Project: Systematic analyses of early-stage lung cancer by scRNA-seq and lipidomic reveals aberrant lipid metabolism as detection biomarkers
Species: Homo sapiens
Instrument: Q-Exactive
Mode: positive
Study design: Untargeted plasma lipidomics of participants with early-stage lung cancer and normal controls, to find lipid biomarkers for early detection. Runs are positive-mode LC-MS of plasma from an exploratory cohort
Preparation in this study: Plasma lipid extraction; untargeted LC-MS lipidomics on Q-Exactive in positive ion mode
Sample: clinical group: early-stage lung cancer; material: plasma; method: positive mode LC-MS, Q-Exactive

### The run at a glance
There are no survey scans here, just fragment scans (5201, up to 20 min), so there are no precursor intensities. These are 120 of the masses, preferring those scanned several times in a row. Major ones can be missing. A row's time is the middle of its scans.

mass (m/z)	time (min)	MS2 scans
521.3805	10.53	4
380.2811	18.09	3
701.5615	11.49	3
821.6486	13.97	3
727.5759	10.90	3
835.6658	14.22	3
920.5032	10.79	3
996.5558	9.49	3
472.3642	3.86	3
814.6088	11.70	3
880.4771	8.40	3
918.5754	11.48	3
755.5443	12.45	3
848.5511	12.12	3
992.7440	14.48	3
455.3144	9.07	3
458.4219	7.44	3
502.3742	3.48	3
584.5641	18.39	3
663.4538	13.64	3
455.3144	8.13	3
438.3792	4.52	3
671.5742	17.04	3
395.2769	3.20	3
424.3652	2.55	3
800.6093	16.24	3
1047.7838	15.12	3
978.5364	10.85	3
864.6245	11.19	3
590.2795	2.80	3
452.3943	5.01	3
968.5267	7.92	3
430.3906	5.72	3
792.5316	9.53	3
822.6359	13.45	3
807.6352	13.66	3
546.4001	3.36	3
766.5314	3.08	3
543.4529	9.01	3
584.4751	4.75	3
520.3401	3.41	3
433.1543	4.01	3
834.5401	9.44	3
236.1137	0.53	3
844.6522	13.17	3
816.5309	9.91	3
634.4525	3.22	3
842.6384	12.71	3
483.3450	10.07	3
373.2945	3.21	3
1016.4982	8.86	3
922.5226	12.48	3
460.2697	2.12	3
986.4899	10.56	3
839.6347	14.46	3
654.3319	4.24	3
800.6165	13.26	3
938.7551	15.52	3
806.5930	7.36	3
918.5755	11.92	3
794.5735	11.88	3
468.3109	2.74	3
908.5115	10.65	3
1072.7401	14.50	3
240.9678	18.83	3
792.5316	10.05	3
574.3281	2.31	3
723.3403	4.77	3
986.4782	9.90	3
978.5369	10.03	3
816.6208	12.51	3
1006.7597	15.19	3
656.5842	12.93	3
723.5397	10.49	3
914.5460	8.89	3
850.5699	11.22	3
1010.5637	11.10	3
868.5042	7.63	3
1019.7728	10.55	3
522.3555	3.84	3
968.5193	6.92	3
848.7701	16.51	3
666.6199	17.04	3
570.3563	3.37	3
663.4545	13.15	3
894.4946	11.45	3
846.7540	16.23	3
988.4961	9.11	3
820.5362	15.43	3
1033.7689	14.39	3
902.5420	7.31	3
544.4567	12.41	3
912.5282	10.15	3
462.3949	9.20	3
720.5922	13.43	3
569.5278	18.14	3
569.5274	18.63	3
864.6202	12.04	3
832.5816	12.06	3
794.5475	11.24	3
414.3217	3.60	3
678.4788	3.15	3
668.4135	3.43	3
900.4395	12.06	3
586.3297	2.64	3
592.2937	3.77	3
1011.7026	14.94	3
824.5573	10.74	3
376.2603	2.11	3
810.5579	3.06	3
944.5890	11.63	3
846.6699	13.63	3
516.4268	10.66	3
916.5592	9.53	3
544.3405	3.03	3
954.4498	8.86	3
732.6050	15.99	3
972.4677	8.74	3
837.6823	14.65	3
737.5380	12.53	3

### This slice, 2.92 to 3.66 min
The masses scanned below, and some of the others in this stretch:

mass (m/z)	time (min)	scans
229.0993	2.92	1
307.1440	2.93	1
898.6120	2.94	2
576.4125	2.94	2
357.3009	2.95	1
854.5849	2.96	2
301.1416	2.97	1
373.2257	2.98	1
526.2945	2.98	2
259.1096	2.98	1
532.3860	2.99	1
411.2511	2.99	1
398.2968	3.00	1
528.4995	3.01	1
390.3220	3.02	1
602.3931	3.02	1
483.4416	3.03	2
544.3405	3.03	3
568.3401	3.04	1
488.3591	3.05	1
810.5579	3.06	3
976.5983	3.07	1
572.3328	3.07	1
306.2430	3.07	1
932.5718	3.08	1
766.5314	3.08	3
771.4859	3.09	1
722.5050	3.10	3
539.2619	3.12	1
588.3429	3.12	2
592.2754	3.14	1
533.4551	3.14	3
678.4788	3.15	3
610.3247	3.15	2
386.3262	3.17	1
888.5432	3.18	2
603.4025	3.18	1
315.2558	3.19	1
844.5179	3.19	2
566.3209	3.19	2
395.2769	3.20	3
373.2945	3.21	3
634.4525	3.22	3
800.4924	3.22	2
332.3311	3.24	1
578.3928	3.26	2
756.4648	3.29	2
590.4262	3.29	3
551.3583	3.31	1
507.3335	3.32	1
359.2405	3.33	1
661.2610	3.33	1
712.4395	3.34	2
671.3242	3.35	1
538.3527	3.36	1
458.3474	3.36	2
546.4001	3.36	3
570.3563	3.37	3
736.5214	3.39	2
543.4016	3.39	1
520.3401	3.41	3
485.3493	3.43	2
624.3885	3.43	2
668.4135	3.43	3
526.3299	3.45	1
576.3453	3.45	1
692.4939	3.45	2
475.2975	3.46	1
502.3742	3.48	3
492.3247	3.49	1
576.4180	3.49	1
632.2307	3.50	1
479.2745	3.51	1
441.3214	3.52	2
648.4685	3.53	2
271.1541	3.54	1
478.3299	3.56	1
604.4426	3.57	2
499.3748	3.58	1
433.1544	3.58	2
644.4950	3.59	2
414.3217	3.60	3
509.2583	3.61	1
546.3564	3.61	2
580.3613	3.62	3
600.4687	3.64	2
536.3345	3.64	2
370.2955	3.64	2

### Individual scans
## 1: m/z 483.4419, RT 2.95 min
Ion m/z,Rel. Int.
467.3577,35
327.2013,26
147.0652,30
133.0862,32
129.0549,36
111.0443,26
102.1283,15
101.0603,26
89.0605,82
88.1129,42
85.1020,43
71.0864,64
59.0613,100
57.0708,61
Likely formula C30H58O4 ([M+H]+, ion C30H59O4+). Likely class: Fatty Acyls. A better scan would help confirm this.
Peaks: 57.0708: C4H9+; 71.0864: C5H11+; 85.1020: C6H13+; 101.0603: C5H9O2+; 111.0443: C6H7O2+; 129.0549: C6H9O3+; 147.0652: C6H11O4+
Possible structures for C30H58O4 [M+H]+ (probability): bis(10-methylundecyl) hexanedioate, CC(C)CCCCCCCCCOC(=O)CCCCC(=O)OCCCCCCCCCC(C)C, p=0.21; didodecyl hexanedioate, CCCCCCCCCCCCOC(=O)CCCCC(=O)OCCCCCCCCCCCC, p=0.08; bis(2-ethyldecyl) hexanedioate, CCCCCCCCC(CC)COC(=O)CCCCC(=O)OCC(CC)CCCCCCCC, p=0.04; bis(2-butyloctyl) hexanedioate, CCCCCCC(CCCC)COC(=O)CCCCC(=O)OCC(CCCC)CCCCCC, p=0.04; something else, p=0.63

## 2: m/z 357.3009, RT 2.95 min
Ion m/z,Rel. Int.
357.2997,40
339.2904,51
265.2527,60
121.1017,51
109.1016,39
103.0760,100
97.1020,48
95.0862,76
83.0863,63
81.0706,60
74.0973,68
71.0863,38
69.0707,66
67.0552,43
Likely formula C21H40O4 ([M+H]+, ion C21H41O4+). Likely class: Glycerolipids.
Peaks: 67.0552: C5H7+; 69.0707: C5H9+; 71.0863: C5H11+; 81.0706: C6H9+; 83.0863: C6H11+; 95.0862: C7H11+; 97.1020: C7H13+; 103.0760: C5H11O2+; 109.1016: C8H13+; 121.1017: C9H13+; 265.2527: C18H33O+ (C3H8O3 lost); 339.2904: C21H39O3+ (H2O lost); 357.2997: precursor

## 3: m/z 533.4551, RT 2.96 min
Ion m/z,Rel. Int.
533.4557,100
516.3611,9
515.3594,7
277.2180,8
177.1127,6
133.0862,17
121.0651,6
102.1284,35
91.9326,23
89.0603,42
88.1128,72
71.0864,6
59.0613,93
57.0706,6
Ion formula C32H62NaO4+; adduct and structure open. Another ion of the same compound would help confirm this. Much of the strong signal is not assigned to this ion.

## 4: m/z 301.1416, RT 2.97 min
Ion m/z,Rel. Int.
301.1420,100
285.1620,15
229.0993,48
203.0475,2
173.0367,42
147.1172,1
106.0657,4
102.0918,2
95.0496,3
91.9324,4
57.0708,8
Best ion formula, uncertain: C16H22NaO4+. This spectrum alone may not be enough to confirm it.

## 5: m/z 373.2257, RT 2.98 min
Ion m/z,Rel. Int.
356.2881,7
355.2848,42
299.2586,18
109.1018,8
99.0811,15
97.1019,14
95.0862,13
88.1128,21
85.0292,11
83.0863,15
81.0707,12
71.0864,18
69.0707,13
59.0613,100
By mass alone: 109.1018 C8H13+, 97.1019 C7H13+, 95.0862 C7H11+, 88.1128 C5H14N+, 85.0292 C4H5O2+, 83.0863 C6H11+, 81.0707 C6H9+, 71.0864 C5H11+, 69.0707 C5H9+, 59.0613 C2H7N2+.

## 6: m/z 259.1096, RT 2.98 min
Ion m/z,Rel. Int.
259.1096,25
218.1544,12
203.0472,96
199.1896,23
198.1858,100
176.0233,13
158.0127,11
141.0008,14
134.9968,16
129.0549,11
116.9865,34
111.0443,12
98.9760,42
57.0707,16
Best ion formula, uncertain: C12H20O4P+.

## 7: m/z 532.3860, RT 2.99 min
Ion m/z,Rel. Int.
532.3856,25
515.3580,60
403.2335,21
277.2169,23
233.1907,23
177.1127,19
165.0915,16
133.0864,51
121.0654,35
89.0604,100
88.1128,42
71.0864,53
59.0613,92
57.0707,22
Ion formula C28H54NO8+; adduct and structure open. Likely class: Benzene and substituted derivatives.
Peaks: 57.0707: C4H9+; 71.0864: C5H11+; 121.0654: C8H9O+; 165.0915: C10H13O2+; 233.1907: C16H25O+; 277.2169: C18H29O2+; 403.2335: C20H35O8+; 515.3580: C28H51O8+ (NH3 lost); 532.3856: precursor

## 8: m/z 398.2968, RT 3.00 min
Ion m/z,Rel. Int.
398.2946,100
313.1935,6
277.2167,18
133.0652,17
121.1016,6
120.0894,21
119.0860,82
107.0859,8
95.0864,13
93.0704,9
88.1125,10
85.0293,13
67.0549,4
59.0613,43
By mass alone: 121.1016 C9H13+, 119.0860 C9H11+, 107.0859 C8H11+, 95.0864 C7H11+, 93.0704 C7H9+, 88.1125 C5H14N+, 85.0293 C4H5O2+, 59.0613 C2H7N2+.

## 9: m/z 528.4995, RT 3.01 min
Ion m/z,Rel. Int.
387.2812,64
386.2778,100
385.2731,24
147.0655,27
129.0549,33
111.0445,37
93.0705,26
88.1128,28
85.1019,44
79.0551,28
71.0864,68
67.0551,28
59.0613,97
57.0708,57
Ion formula C32H66NO4+; adduct and structure open. Likely class: Fatty Acyls.
Peaks: 57.0708: C4H9+; 67.0551: C5H7+; 71.0864: C5H11+; 79.0551: C6H7+; 85.1019: C6H13+; 93.0705: C7H9+; 111.0445: C6H7O2+; 129.0549: C6H9O3+; 147.0655: C6H11O4+

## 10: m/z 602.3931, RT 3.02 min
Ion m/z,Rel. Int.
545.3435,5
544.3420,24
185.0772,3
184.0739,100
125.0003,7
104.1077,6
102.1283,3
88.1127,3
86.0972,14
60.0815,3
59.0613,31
By mass alone: 104.1077 C5H14NO+, 86.0972 C5H12N+, 59.0613 C2H7N2+.

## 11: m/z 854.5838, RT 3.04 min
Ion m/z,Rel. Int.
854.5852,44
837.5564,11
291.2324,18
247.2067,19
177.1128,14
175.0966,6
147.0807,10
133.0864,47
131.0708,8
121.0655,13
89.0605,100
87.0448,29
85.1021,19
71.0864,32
Tentatively CCCCCCCCCc1ccc(OCCOCCOCCOCCOCCOCCOCCOCCOCCOCCOCCOCCOCCOCCO)cc1 or a related isomer (C43H80O15, [M+NH4]+).
Peaks: 71.0864: C5H11+; 85.1021: C6H13+; 87.0448: C4H7O2+; 89.0605: C4H9O2+; 121.0655: C8H9O+; 131.0708: C6H11O3+; 133.0864: C6H13O3+; 147.0807: C10H11O+; 175.0966: C8H15O4+; 177.1128: C8H17O4+; 247.2067: C17H27O+; 291.2324: C19H31O2+; 837.5564: C43H81O15+ (NH3 lost); 854.5852: precursor
Possible structures for C43H80O15 [M+NH4]+ (probability): CCCCCCCCCc1ccc(OCCOCCOCCOCCOCCOCCOCCOCCOCCOCCOCCOCCOCCOCCO)cc1, p=0.33; CCC(C)CCC(CC)c1ccc(OCCOCCOCCOCCOCCOCCOCCOCCOCCOCCOCCOCCOCCOCCO)cc1, p=0.06; CCCCCCC(C)(C)c1ccc(OCCOCCOCCOCCOCCOCCOCCOCCOCCOCCOCCOCCOCCOCCO)cc1, p=0.04; something else, p=0.57

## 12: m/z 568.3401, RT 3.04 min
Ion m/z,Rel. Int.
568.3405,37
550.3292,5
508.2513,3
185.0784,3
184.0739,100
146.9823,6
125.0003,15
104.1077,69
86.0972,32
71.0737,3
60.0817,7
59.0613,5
Tentatively the lipid LPC 22:6 (C30H50NO7P, [M+H]+).
Peaks: 60.0817: C3H10N+; 86.0972: C5H12N+; 104.1077: C5H14NO+; 125.0003: C2H6O4P+; 184.0739: C5H15NO4P+; 550.3292: C30H49NO6P+ (H2O lost); 568.3405: precursor

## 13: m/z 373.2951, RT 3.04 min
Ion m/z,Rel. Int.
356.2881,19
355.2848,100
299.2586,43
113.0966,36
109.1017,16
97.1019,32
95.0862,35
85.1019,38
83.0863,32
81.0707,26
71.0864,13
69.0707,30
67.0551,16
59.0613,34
Tentatively the lipid MG 18:1;O (C21H40O5, [M+H]+).
Peaks: 67.0551: C5H7+; 69.0707: C5H9+; 71.0864: C5H11+; 81.0707: C6H9+; 83.0863: C6H11+; 85.1019: C6H13+; 95.0862: C7H11+; 97.1019: C7H13+; 109.1017: C8H13+; 113.0966: C7H13O+; 299.2586: C18H35O3+ (C3H6O2 lost); 355.2848: C21H39O4+ (H2O lost)

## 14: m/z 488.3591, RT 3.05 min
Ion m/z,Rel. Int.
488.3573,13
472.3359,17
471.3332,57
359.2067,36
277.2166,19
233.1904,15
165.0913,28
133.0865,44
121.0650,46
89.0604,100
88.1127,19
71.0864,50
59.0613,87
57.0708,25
Likely CC(C)(C)CC(C)(C)c1ccc(OCCOCCOCCOCCOCCOCCO)cc1 (C26H46O7, [M+NH4]+). Likely class: Benzene and substituted derivatives.
Peaks: 57.0708: C4H9+; 71.0864: C5H11+; 121.0650: C8H9O+; 165.0913: C10H13O2+; 233.1904: C16H25O+; 359.2067: C18H31O7+; 471.3332: C26H47O7+ (NH3 lost); 488.3573: precursor
Possible structures for C26H46O7 [M+NH4]+ (probability): CC(C)(C)CC(C)(C)c1ccc(OCCOCCOCCOCCOCCOCCO)cc1, p=0.77; something else, p=0.23

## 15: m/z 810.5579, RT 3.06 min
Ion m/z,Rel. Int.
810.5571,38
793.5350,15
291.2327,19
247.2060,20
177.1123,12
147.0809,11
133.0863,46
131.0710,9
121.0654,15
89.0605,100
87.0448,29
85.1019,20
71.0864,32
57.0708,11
Likely formula C41H76O14 ([M+NH4]+, ion C41H80NO14+). Likely class: Phenol ethers.
Peaks: 57.0708: C4H9+; 71.0864: C5H11+; 85.1019: C6H13+; 87.0448: C4H7O2+; 89.0605: C4H9O2+; 121.0654: C8H9O+; 131.0710: C6H11O3+; 133.0863: C6H13O3+; 147.0809: C10H11O+; 177.1123: C8H17O4+; 247.2060: C17H27O+; 291.2327: C19H31O2+; 793.5350: C41H77O14+ (NH3 lost); 810.5571: precursor
Possible structures for C41H76O14 [M+NH4]+ (probability): CCCCCCCCCc1ccc(OCCOCCOCCOCCOCCOCCOCCOCCOCCOCCOCCOCCOCCO)cc1, p=0.46; CCCCCCC(C)(C)c1ccc(OCCOCCOCCOCCOCCOCCOCCOCCOCCOCCOCCOCCOCCO)cc1, p=0.07; CCC(C)CCC(CC)c1ccc(OCCOCCOCCOCCOCCOCCOCCOCCOCCOCCOCCOCCOCCO)cc1, p=0.05; CCCCCC(C)(CC)c1ccc(OCCOCCOCCOCCOCCOCCOCCOCCOCCOCCOCCOCCOCCO)cc1, p=0.04; something else, p=0.38

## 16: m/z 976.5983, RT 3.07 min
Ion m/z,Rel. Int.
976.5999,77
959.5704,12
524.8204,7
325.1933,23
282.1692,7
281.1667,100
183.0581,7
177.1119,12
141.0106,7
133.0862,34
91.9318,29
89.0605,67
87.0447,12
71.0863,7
By mass alone: 89.0605 C4H9O2+, 87.0447 C4H7O2+, 71.0863 C5H11+. Often a marker: 89.0605 (polyethylene glycol unit); isomers are possible.

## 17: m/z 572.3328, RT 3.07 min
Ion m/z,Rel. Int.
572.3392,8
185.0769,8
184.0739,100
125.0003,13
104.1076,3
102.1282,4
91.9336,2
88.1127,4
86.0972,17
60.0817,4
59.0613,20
Best ion formula, uncertain: C29H51NO8P+. Another ion of the same compound would help confirm this.
Peaks: 60.0817: C3H10N+; 86.0972: C5H12N+; 125.0003: C2H6O4P+; 184.0739: C5H15NO4P+; 572.3392: precursor

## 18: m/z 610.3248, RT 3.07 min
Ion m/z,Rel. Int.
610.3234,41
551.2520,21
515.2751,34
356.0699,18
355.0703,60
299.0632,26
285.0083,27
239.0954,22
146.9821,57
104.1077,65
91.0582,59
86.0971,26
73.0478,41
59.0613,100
Mass differences fit C3H9N to 551.2520. By mass alone: 104.1077 C5H14NO+, 86.0971 C5H12N+, 59.0613 C2H7N2+. Often a marker: 104.1077 (choline); isomers are possible.

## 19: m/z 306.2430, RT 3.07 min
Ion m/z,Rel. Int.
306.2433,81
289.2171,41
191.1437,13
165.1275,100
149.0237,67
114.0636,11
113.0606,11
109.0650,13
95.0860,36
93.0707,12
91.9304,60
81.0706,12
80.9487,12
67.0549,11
Best ion formula, uncertain: C19H32NO2+.
Peaks: 67.0549: C5H7+; 81.0706: C6H9+; 93.0707: C7H9+; 95.0860: C7H11+; 109.0650: C7H9O+; 113.0606: C6H9O2+; 165.1275: C11H17O+; 191.1437: C13H19O+; 289.2171: C19H29O2+ (NH3 lost); 306.2433: precursor

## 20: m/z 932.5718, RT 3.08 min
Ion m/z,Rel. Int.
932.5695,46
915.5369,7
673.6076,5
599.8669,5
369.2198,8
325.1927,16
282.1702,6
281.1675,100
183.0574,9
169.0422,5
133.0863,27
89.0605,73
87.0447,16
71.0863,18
By mass alone: 89.0605 C4H9O2+, 87.0447 C4H7O2+, 71.0863 C5H11+. Often a marker: 89.0605 (polyethylene glycol unit); isomers are possible.

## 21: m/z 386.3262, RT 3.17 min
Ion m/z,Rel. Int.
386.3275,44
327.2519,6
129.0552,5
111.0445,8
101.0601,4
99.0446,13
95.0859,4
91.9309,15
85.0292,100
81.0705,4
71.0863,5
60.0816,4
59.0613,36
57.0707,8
Fragments are those of a acylcarnitine. Mass fits CAR 15:0, C22H43NO4, as [M+H]+.
Peaks: 57.0707: C4H9+; 71.0863: C5H11+; 85.0292: C4H5O2+; 99.0446: C5H7O2+; 101.0601: C5H9O2+; 111.0445: C6H7O2+; 129.0552: C6H9O3+; 386.3275: precursor

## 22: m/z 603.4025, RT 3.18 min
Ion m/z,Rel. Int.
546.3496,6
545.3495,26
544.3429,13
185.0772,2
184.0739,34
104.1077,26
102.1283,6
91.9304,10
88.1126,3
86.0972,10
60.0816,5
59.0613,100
By mass alone: 104.1077 C5H14NO+, 102.1283 C6H16N+, 86.0972 C5H12N+, 60.0816 C3H10N+, 59.0613 C2H7N2+. Often a marker: 104.1077 (choline); isomers are possible. Tentative formulas, best first: C34H55N2O7+, score 0.08.

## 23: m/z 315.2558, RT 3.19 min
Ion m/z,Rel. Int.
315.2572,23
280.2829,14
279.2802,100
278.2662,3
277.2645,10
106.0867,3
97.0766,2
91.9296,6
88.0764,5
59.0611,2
Mass differences fit HCl to 279.2802. By mass alone: 88.0764 C4H10NO+.

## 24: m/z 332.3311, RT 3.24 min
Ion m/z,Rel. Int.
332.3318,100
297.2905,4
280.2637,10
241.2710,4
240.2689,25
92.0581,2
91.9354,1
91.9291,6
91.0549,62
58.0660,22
Benzyl-dimethyl-tetradecylammonium, CCCCCCCCCCCCCC[N+](C)(C)Cc1ccccc1 or a close isomer (C23H42N, [M]+). Likely class: Benzene and substituted derivatives.
Peaks: 58.0660: C3H8N+; 91.0549: C7H7+; 240.2689: C16H34N+ (C7H8 lost); 332.3318: precursor

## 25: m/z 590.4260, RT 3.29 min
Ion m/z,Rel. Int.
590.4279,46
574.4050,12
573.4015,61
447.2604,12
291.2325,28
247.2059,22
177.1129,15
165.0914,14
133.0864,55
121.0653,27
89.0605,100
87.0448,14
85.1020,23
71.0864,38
Ion formula C31H60NO9+; adduct and structure open.
Peaks: 71.0864: C5H11+; 85.1020: C6H13+; 87.0448: C4H7O2+; 121.0653: C8H9O+; 165.0914: C10H13O2+; 247.2059: C17H27O+; 291.2325: C19H31O2+; 447.2604: C22H39O9+; 573.4015: C31H57O9+ (NH3 lost); 590.4279: precursor

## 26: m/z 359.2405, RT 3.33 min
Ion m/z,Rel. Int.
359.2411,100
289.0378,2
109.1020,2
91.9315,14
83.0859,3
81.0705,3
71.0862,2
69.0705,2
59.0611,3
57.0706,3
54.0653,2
Ion formula C17H36NaO6+; adduct and structure open. Another ion of the same compound would help confirm this.

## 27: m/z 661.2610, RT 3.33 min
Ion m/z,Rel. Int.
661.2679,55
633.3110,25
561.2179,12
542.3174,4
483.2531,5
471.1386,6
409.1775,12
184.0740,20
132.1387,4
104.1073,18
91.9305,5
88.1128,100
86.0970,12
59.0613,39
By mass alone: 104.1073 C5H14NO+, 88.1128 C5H14N+, 86.0970 C5H12N+, 59.0613 C2H7N2+. Often a marker: 104.1073 (choline); isomers are possible.

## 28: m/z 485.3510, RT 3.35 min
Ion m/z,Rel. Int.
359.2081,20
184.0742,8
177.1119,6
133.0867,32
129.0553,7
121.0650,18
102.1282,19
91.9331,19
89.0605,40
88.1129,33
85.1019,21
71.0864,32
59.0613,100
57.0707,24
Ion formula C27H49O7+; adduct and structure open. Likely class: Benzene and substituted derivatives.
Peaks: 57.0707: C4H9+; 71.0864: C5H11+; 85.1019: C6H13+; 121.0650: C8H9O+; 129.0553: C6H9O3+; 359.2081: C18H31O7+

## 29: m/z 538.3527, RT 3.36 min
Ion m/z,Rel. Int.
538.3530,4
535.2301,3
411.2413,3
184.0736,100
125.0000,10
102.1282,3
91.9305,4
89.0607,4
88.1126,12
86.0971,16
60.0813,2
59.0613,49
Likely formula C26H52NO8P ([M+H]+, ion C26H53NO8P+). Likely class: Glycerophospholipids.
Peaks: 86.0971: C5H12N+; 88.1126: C5H14N+; 125.0000: C2H6O4P+; 184.0736: C5H15NO4P+; 538.3530: precursor

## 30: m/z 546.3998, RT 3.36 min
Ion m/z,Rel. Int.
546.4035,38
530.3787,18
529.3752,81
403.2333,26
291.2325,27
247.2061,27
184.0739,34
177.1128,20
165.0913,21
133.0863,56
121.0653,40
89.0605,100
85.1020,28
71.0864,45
Level 4: C29H56NO8+.
Peaks: 71.0864: C5H11+; 85.1020: C6H13+; 121.0653: C8H9O+; 165.0913: C10H13O2+; 247.2061: C17H27O+; 291.2325: C19H31O2+; 403.2333: C20H35O8+; 529.3752: C29H53O8+ (NH3 lost); 546.4035: precursor

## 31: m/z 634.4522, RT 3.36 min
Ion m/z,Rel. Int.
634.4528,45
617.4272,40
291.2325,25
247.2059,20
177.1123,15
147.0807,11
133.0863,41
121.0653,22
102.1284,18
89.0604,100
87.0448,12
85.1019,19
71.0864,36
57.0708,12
Ion formula C33H64NO10+; adduct and structure open.
Peaks: 57.0708: C4H9+; 71.0864: C5H11+; 85.1019: C6H13+; 87.0448: C4H7O2+; 89.0604: C4H9O2+; 121.0653: C8H9O+; 133.0863: C6H13O3+; 147.0807: C10H11O+; 177.1123: C8H17O4+; 247.2059: C17H27O+; 291.2325: C19H31O2+; 617.4272: C33H61O10+ (NH3 lost); 634.4528: precursor

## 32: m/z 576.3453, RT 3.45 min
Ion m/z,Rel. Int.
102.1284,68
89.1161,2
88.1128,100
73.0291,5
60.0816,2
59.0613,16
By mass alone: 102.1284 C6H16N+, 88.1128 C5H14N+, 59.0613 C2H7N2+.

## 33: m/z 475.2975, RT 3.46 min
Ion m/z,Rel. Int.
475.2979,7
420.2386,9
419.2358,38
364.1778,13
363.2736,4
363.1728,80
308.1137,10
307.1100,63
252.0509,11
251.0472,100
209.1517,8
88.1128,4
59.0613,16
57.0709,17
Likely formula C28H43O4P ([M+H]+, ion C28H44O4P+).
Peaks: 57.0709: C4H9+; 251.0472: C12H12O4P+; 307.1100: C16H20O4P+; 363.1728: C20H28O4P+; 419.2358: C24H36O4P+ (C4H8 lost); 475.2979: precursor
Possible structures for C28H43O4P [M+H]+ (probability): bis(2,4-ditert-butylphenyl) hydrogen phosphate, CC(C)(C)c1ccc(OP(=O)(O)Oc2ccc(C(C)(C)C)cc2C(C)(C)C)c(C(C)(C)C)c1, p=0.49; bis(3,5-ditert-butylphenyl) hydrogen phosphate, CC(C)(C)c1cc(OP(=O)(O)Oc2cc(C(C)(C)C)cc(C(C)(C)C)c2)cc(C(C)(C)C)c1, p=0.04; CC(C)(C)CC(C)(C)c1ccc(OP(=O)(O)Oc2ccc(C(C)(C)CC(C)(C)C)cc2)cc1, p=0.04; bis(2,6-ditert-butylphenyl) hydrogen phosphate, CC(C)(C)c1cccc(C(C)(C)C)c1OP(=O)(O)Oc1c(C(C)(C)C)cccc1C(C)(C)C, p=0.03; something else, p=0.40

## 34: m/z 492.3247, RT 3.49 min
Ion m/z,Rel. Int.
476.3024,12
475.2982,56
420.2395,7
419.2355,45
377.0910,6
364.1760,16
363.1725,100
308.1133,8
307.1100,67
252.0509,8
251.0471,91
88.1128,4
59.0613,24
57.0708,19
Comes out with scan 33, and together they fit one molecule, C28H43O4P, as [M+H]+ there and [M+NH4]+ here. [M+NH4]+ of C28H43O4P; best candidate, uncertain: bis(2,4-ditert-butylphenyl) hydrogen phosphate, CC(C)(C)c1ccc(OP(=O)(O)Oc2ccc(C(C)(C)C)cc2C(C)(C)C)c(C(C)(C)C)c1. Likely class: Organic phosphoric acids and derivatives.
Peaks: 57.0708: C4H9+; 251.0471: C12H12O4P+; 307.1100: C16H20O4P+; 363.1725: C20H28O4P+; 419.2355: C24H36O4P+ (C4H11N lost); 475.2982: C28H44O4P+ (NH3 lost)
Possible structures for C28H43O4P [M+NH4]+ (probability): bis(2,4-ditert-butylphenyl) hydrogen phosphate, CC(C)(C)c1ccc(OP(=O)(O)Oc2ccc(C(C)(C)C)cc2C(C)(C)C)c(C(C)(C)C)c1, p=0.63; bis(2,6-ditert-butylphenyl) hydrogen phosphate, CC(C)(C)c1cccc(C(C)(C)C)c1OP(=O)(O)Oc1c(C(C)(C)C)cccc1C(C)(C)C, p=0.04; bis(3,5-ditert-butylphenyl) hydrogen phosphate, CC(C)(C)c1cc(OP(=O)(O)Oc2cc(C(C)(C)C)cc(C(C)(C)C)c2)cc(C(C)(C)C)c1, p=0.03; something else, p=0.30

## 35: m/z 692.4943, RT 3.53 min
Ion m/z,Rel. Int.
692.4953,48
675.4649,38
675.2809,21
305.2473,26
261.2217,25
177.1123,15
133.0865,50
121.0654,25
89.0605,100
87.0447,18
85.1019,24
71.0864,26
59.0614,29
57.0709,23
Likely formula C36H66O11 ([M+NH4]+, ion C36H70NO11+). Likely class: Phenol ethers.
Peaks: 57.0709: C4H9+; 71.0864: C5H11+; 85.1019: C6H13+; 87.0447: C4H7O2+; 89.0605: C4H9O2+; 121.0654: C8H9O+; 133.0865: C6H13O3+; 177.1123: C8H17O4+; 261.2217: C18H29O+; 305.2473: C20H33O2+; 692.4953: precursor
Possible structures for C36H66O11 [M+NH4]+ (probability): CCCCCCCCCCc1ccc(OCCOCCOCCOCCOCCOCCOCCOCCOCCOCCO)cc1 (in silico), p=0.11; CCCCCCCCCCc1ccccc1OCCOCCOCCOCCOCCOCCOCCOCCOCCOCCO, p=0.07; something else, p=0.82

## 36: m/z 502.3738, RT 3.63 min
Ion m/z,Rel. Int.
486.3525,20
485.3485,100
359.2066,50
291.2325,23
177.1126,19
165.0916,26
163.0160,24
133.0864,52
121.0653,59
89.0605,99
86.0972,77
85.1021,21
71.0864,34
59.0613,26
Ion formula C27H52NO7+; adduct and structure open.
Peaks: 71.0864: C5H11+; 85.1021: C6H13+; 121.0653: C8H9O+; 165.0916: C10H13O2+; 359.2066: C18H31O7+; 485.3485: C27H49O7+ (NH3 lost)

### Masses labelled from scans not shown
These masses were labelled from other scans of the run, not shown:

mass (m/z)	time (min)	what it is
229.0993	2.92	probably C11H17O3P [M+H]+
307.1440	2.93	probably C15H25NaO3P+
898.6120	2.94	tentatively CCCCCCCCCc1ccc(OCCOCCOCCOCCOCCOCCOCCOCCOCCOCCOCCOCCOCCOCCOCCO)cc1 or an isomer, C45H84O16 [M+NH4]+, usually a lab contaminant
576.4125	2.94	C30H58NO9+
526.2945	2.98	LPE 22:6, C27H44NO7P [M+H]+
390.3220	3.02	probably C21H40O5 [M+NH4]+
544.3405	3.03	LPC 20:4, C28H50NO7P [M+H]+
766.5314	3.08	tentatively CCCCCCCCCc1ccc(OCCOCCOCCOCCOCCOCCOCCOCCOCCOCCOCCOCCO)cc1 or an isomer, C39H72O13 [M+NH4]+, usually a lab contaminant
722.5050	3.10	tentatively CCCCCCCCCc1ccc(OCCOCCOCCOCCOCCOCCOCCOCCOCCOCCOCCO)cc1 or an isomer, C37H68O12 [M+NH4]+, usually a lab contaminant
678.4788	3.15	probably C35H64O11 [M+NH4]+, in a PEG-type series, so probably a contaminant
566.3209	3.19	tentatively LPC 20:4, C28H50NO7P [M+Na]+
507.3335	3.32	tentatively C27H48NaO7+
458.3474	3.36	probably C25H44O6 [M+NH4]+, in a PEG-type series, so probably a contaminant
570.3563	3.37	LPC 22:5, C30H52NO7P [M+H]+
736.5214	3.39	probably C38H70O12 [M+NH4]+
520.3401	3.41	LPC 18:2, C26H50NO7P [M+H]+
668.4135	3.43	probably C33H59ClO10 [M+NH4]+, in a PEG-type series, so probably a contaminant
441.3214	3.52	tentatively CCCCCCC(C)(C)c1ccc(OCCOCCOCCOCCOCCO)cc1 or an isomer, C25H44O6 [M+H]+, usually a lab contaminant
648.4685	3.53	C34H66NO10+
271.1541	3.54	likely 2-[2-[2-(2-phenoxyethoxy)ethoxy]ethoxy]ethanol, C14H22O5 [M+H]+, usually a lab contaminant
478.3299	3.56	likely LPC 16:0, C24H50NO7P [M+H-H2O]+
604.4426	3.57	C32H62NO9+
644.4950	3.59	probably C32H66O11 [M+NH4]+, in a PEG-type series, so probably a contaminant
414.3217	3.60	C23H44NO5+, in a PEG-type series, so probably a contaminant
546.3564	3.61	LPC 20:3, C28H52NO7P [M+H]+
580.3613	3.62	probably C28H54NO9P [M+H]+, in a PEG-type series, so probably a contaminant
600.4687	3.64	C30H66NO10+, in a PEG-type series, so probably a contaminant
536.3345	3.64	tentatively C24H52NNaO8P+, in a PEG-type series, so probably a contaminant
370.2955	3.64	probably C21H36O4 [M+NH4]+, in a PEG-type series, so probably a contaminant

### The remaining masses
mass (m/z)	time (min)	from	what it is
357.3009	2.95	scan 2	probably C21H40O4 [M+H]+
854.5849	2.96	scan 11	tentatively CCCCCCCCCc1ccc(OCCOCCOCCOCCOCCOCCOCCOCCOCCOCCOCCOCCOCCOCCO)cc1 or an isomer, C43H80O15 [M+NH4]+, usually a lab contaminant
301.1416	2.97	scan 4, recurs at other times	tentatively C16H22NaO4+ (perhaps background, or a peak's tail)
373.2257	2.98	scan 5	unknown
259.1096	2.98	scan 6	tentatively C12H20O4P+
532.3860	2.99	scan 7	C28H54NO8+
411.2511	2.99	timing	probably [M+K]+ of the molecule that gives 390.3220 (C21H40O5)
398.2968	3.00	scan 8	unknown
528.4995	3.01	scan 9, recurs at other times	C32H66NO4+ (perhaps background, or a peak's tail)
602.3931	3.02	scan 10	unknown
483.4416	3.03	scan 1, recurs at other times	probably C30H58O4 [M+H]+ (perhaps background, or a peak's tail)
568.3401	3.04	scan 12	tentatively LPC 22:6, C30H50NO7P [M+H]+
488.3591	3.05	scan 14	likely CC(C)(C)CC(C)(C)c1ccc(OCCOCCOCCOCCOCCOCCO)cc1, C26H46O7 [M+NH4]+, usually a lab contaminant
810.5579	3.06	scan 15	probably C41H76O14 [M+NH4]+, in a PEG-type series, so probably a contaminant
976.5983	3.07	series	likely an ethoxylated polymer, one of a series 44.026 Da apart in neutral mass
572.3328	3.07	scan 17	tentatively C29H51NO8P+
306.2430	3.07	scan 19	tentatively C19H32NO2+
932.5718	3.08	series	likely an ethoxylated polymer, one of a series 44.026 Da apart in neutral mass
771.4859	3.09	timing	probably [M+Na]+ of the molecule that gives 766.5314 (C39H72O13), usually a lab contaminant
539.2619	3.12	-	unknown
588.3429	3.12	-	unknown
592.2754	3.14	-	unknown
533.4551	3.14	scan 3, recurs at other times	probably C32H62NaO4+ (the spectrum may be mixed) (perhaps background, or a peak's tail)
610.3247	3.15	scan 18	unknown
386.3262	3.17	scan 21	CAR 15:0, C22H43NO4 [M+H]+
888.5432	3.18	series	likely an ethoxylated polymer, one of a series 44.026 Da apart in neutral mass
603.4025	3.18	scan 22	unknown
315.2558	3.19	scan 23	unknown
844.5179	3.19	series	likely an ethoxylated polymer, one of a series 44.026 Da apart in neutral mass
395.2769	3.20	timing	probably [M+Na]+ of the molecule that gives 373.2945 (tentatively MG 18:1;O)
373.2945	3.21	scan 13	tentatively MG 18:1;O, C21H40O5 [M+H]+
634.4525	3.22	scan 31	C33H64NO10+, in a PEG-type series, so probably a contaminant
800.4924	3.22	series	likely an ethoxylated polymer, one of a series 44.026 Da apart in neutral mass
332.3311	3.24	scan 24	Benzyl-dimethyl-tetradecylammonium or an isomer, C23H42N [M]+, usually a lab contaminant
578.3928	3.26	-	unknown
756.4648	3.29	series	likely an ethoxylated polymer, one of a series 44.026 Da apart in neutral mass
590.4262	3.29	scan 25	C31H60NO9+, in a PEG-type series, so probably a contaminant
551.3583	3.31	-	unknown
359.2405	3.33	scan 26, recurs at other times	probably C17H36NaO6+ (perhaps background, or a peak's tail)
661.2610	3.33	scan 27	unknown
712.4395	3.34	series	likely an ethoxylated polymer, one of a series 44.026 Da apart in neutral mass
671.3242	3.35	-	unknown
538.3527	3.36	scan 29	probably C26H52NO8P [M+H]+
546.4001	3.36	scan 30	C29H56NO8+, in a PEG-type series, so probably a contaminant
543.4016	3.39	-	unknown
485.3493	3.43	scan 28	C27H49O7+
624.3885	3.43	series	likely an ethoxylated polymer, one of a series 44.026 Da apart in neutral mass
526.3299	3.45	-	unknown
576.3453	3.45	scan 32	unknown
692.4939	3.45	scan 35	probably C36H66O11 [M+NH4]+
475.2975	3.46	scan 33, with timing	probably [M+H]+ of the molecule that gives 492.3247 (C28H43O4P), usually a lab contaminant
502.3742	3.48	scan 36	C27H52NO7+, in a PEG-type series, so probably a contaminant
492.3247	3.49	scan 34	tentatively bis(2,4-ditert-butylphenyl) hydrogen phosphate, C28H43O4P [M+NH4]+, usually a lab contaminant
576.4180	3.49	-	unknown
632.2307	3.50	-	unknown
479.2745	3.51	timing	probably [M+K]+ of the molecule that gives 441.3214 (tentatively CCCCCCC(C)(C)c1ccc(OCCOCCOCCOCCOCCO)cc1 or an isomer), usually a lab contaminant
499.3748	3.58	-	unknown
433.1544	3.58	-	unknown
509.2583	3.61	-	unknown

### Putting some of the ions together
- At 3.02 min, 2 masses probably come from one molecule, C21H40O5: 390.3220 [M+NH4]+ and 411.2511 [M+K]+.
- At 3.08 min, 2 masses probably come from one molecule, tentatively CCCCCCCCCc1ccc(OCCOCCOCCOCCOCCOCCOCCOCCOCCOCCOCCOCCO)cc1 or an isomer (C39H72O13), usually a lab contaminant: 766.5314 [M+NH4]+ and 771.4859 [M+Na]+.
- At 3.21 min, 2 masses probably come from one molecule, tentatively MG 18:1;O (C21H40O5): 373.2945 [M+H]+ and 395.2769 [M+Na]+.
- At 3.49 min, 2 masses probably come from one molecule, tentatively bis(2,4-ditert-butylphenyl) hydrogen phosphate (C28H43O4P), usually a lab contaminant: 492.3247 [M+NH4]+ and 475.2975 [M+H]+.
- At 3.52 min, 2 masses probably come from one molecule, tentatively CCCCCCC(C)(C)c1ccc(OCCOCCOCCOCCOCCO)cc1 or an isomer (C25H44O6), usually a lab contaminant: 441.3214 [M+H]+ and 479.2745 [M+K]+.